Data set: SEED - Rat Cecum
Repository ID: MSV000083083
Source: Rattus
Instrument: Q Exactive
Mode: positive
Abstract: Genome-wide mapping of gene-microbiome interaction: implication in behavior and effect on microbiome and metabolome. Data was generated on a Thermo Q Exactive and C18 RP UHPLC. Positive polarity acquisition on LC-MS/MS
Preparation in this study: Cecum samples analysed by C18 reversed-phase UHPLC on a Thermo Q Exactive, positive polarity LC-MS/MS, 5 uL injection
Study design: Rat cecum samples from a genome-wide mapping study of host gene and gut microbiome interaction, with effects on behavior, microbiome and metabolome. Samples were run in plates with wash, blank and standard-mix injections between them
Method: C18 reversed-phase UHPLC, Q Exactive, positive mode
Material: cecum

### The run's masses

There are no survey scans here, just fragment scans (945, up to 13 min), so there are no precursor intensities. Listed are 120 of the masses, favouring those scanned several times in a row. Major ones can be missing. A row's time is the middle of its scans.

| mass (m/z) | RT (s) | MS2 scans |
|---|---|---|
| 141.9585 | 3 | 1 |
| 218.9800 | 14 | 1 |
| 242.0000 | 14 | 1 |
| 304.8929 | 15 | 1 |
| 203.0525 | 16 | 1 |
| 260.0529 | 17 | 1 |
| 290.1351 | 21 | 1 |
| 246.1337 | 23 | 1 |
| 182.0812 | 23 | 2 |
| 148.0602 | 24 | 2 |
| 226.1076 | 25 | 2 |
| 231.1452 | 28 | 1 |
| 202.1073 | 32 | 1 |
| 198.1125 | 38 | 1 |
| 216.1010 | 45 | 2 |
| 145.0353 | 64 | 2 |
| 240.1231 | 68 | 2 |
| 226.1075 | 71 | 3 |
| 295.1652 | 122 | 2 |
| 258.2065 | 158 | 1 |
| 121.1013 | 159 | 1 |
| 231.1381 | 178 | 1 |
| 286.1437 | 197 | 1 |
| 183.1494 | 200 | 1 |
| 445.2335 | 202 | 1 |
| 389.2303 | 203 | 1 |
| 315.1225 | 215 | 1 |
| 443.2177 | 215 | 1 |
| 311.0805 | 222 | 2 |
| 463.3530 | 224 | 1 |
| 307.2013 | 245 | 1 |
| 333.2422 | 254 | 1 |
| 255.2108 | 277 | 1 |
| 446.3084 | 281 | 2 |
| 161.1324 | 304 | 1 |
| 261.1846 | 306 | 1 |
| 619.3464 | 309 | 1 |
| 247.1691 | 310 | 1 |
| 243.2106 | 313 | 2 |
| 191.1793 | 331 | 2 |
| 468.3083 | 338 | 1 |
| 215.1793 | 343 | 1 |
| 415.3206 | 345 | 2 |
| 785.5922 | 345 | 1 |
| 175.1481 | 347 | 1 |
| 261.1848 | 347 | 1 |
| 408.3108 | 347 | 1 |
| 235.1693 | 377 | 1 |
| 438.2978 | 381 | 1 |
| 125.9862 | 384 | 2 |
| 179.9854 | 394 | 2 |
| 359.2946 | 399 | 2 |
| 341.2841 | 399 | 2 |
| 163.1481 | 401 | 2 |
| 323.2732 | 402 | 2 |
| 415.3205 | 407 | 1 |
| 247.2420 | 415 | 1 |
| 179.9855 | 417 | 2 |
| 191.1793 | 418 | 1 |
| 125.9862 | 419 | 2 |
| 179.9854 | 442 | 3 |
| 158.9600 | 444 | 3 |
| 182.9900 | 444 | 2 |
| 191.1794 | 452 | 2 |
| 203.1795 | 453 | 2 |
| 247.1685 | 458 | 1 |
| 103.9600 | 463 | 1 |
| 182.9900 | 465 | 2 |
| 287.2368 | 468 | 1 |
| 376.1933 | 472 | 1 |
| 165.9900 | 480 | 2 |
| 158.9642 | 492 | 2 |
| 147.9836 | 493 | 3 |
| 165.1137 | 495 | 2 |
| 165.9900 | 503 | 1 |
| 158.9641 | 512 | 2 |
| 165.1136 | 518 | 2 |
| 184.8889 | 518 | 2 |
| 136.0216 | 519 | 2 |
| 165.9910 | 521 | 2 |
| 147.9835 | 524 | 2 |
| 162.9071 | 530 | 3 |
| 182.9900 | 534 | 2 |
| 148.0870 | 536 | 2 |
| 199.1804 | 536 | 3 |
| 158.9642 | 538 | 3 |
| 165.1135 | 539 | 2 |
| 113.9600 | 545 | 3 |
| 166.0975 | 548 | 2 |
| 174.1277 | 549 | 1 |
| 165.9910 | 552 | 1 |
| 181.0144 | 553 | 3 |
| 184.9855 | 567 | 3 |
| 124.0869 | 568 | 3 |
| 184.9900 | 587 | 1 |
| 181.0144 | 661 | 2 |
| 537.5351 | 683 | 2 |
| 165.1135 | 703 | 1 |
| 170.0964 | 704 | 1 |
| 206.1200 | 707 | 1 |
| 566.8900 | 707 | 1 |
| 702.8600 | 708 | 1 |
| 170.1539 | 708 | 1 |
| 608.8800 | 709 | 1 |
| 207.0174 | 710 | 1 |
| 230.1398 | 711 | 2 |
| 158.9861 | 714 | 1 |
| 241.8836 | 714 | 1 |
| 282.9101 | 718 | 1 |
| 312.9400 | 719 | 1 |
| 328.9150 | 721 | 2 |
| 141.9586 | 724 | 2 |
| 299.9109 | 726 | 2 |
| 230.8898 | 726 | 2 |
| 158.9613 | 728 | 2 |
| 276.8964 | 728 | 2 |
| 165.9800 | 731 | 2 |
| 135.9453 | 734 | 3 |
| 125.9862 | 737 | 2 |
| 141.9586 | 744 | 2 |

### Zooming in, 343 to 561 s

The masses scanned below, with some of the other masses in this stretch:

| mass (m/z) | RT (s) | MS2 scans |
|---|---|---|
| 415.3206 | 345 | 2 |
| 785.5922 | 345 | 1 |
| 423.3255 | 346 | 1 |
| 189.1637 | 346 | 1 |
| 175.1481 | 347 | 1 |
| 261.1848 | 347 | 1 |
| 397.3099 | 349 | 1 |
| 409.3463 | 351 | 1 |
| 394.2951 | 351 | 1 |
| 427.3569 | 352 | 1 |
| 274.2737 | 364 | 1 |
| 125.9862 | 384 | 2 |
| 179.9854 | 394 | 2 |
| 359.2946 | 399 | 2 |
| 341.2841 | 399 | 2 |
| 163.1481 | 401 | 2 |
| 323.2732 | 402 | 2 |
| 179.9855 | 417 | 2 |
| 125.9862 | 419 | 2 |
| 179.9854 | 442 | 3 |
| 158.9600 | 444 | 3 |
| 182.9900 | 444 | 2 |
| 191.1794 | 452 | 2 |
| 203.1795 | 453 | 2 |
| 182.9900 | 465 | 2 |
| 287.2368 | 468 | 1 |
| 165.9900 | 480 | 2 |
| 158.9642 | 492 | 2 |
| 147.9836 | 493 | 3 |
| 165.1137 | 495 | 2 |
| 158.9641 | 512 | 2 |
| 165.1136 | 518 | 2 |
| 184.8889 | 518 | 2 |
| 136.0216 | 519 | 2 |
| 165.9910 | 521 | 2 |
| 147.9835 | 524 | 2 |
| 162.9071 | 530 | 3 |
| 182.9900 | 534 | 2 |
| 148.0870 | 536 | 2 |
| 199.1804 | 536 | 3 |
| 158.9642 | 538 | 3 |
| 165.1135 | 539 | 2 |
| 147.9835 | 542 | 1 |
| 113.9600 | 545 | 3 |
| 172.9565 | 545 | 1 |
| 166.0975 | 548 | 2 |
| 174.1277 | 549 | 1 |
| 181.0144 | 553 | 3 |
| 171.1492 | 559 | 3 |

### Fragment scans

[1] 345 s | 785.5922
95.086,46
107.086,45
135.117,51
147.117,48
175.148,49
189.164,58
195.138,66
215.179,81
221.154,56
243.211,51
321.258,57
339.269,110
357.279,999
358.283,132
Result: Assigned ions: 357.279 C24H37O2+, 339.269 C24H35O+, 215.179 C16H23+. Composition C48H81O8+; not identified further. Estimated probability 1.00. Likely class: Steroids and steroid derivatives.

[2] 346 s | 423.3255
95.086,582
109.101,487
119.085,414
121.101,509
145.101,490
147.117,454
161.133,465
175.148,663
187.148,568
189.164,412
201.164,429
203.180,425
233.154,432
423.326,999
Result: Fragment formulas: 187.148 C14H19+, 175.148 C13H19+, 121.101 C9H13+, 95.086 C7H11+. Composition C29H43O2+; not identified further. Estimated probability 1.00.

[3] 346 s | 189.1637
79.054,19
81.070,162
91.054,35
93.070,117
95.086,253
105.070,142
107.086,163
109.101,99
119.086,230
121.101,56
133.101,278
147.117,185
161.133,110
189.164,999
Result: Peaks explained: 133.101 C10H13+, 95.086 C7H11+. Composition C14H21+; not identified further. Estimated probability 1.00.

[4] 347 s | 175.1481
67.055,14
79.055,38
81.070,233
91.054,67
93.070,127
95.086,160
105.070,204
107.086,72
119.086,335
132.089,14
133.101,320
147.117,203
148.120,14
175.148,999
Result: Composition C13H19+; not identified further. Estimated probability 1.00.

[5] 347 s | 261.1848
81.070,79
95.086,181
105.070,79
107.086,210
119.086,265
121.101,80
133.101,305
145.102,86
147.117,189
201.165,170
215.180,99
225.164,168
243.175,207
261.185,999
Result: Peaks explained: 243.175 C17H23O+, 133.101 C10H13+, 119.086 C9H11+, 107.086 C8H11+. Composition C17H25O2+; not identified further. Possibly formed in the source. Estimated probability 1.00.

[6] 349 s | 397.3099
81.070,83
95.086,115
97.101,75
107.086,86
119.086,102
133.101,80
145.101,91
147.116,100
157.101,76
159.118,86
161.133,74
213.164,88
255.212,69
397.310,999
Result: Peaks explained: 213.164 C16H21+, 159.118 C12H15+, 147.116 C11H15+, 145.101 C11H13+, 119.086 C9H11+, 95.086 C7H11+. Composition C27H41O2+; not identified further. Estimated probability 1.00. Likely class: Steroids and steroid derivatives.

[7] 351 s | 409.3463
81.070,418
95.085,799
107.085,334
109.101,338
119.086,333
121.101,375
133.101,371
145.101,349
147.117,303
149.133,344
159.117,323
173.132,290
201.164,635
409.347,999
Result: Fragment formulas: 201.164 C15H21+, 95.085 C7H11+, 81.070 C6H9+. Composition C29H45O+; not identified further. Estimated probability 1.00.

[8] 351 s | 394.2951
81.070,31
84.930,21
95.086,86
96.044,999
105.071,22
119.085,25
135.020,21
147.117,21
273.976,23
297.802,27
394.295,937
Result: Tentative composition C23H40NO4+. Another ion of the same compound would help confirm this. Estimated probability 0.90.

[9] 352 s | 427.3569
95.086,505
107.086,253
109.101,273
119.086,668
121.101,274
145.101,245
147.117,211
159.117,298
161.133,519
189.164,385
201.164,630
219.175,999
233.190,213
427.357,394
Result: Assigned ions: 219.175 C15H23O+, 119.086 C9H11+. Composition C29H47O2+; not identified further. Estimated probability 1.00. Likely class: Prenol lipids.

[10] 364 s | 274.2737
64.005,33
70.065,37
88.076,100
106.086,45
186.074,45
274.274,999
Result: Assigned product ions: 106.086 C4H12NO2+, 88.076 C4H10NO+. Composition C16H36NO2+; not identified further. Estimated probability 1.00.

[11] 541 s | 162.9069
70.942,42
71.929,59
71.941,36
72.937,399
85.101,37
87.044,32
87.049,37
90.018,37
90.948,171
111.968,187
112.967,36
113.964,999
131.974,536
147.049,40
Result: Likely inorganic or metal-containing ion. Estimated probability 0.80.

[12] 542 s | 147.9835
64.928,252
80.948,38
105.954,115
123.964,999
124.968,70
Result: Likely inorganic or metal-containing ion. Estimated probability 0.80.

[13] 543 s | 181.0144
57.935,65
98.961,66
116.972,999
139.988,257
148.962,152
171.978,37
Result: Likely inorganic or metal-containing ion. Estimated probability 0.80.

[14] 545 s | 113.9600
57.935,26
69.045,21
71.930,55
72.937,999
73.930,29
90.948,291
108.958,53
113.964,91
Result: Likely inorganic or metal-containing ion. Estimated probability 0.80.

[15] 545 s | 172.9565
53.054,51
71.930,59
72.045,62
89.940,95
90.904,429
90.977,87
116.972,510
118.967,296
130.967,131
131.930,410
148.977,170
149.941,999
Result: Likely inorganic or metal-containing ion. Estimated probability 0.80.

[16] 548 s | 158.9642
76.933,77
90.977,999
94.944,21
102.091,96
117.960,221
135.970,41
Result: Likely salt cluster ion. Estimated probability 0.80.

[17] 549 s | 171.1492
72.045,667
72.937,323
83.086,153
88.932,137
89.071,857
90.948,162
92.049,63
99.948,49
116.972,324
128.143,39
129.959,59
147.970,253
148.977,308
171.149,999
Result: [M+H]+ of C9H18N2O; best candidate, uncertain: 3-Cyclohexyl-1,1-dimethylurea, CN(C)C(=O)NC1CCCCC1. Estimated probability 0.58.
Candidates for C9H18N2O [M+H]+, with the chance of each:
- 3-Cyclohexyl-1,1-dimethylurea, CN(C)C(=O)NC1CCCCC1 (0.58)
- other (0.42)

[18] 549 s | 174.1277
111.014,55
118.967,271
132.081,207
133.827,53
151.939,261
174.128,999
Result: Precursor loses C3H6 to 132.081. Tentative composition C12H16N+.

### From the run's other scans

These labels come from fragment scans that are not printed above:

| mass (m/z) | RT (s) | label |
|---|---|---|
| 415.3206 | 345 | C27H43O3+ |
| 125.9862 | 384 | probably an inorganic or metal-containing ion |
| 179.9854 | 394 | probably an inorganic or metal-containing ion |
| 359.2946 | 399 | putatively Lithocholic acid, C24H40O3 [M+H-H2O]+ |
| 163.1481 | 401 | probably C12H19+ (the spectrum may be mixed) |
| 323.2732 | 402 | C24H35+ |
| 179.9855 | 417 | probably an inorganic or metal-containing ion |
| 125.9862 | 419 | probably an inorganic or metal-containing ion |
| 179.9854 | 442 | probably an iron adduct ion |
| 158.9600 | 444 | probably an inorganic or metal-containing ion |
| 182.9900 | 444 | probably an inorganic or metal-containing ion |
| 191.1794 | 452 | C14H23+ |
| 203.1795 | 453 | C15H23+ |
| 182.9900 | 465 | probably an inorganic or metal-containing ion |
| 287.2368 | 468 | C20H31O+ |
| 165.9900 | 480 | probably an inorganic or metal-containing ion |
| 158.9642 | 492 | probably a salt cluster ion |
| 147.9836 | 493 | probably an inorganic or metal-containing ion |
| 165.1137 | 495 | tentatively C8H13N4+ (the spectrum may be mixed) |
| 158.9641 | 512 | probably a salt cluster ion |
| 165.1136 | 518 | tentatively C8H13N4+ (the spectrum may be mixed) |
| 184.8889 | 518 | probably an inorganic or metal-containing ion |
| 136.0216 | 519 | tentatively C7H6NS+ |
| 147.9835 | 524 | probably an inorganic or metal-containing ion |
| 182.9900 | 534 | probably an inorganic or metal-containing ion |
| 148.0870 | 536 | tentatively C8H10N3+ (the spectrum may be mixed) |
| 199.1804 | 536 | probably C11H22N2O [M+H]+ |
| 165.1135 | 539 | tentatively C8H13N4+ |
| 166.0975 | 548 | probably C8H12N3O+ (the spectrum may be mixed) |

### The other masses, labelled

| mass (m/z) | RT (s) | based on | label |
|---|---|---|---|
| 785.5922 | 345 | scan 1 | C48H81O8+ |
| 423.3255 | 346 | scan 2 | C29H43O2+ |
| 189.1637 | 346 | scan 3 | C14H21+ |
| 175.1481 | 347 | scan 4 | C13H19+ |
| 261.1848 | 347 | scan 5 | C17H25O2+ |
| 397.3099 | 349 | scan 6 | C27H41O2+ |
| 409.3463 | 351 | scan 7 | C29H45O+ |
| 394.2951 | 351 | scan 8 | tentatively C23H40NO4+ |
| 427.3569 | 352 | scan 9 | C29H47O2+ |
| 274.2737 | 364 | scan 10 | C16H36NO2+ |
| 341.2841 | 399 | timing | probably [M+H-2H2O]+ of the molecule that gives 359.2946 (putatively Lithocholic acid) |
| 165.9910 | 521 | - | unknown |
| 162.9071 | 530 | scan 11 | probably an inorganic or metal-containing ion |
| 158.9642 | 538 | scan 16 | probably a salt cluster ion |
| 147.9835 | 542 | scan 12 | probably an inorganic or metal-containing ion |
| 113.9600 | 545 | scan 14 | probably an inorganic or metal-containing ion |
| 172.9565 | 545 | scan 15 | probably an inorganic or metal-containing ion |
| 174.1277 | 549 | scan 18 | tentatively C12H16N+ |
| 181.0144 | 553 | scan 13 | probably an inorganic or metal-containing ion |
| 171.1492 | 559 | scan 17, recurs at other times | tentatively 3-Cyclohexyl-1,1-dimethylurea, C9H18N2O [M+H]+ (perhaps background, or a peak's tail) |

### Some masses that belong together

- At 399 s, 2 masses probably come from one molecule, putatively Lithocholic acid (C24H40O3): 359.2946 [M+H-H2O]+ and 341.2841 [M+H-2H2O]+.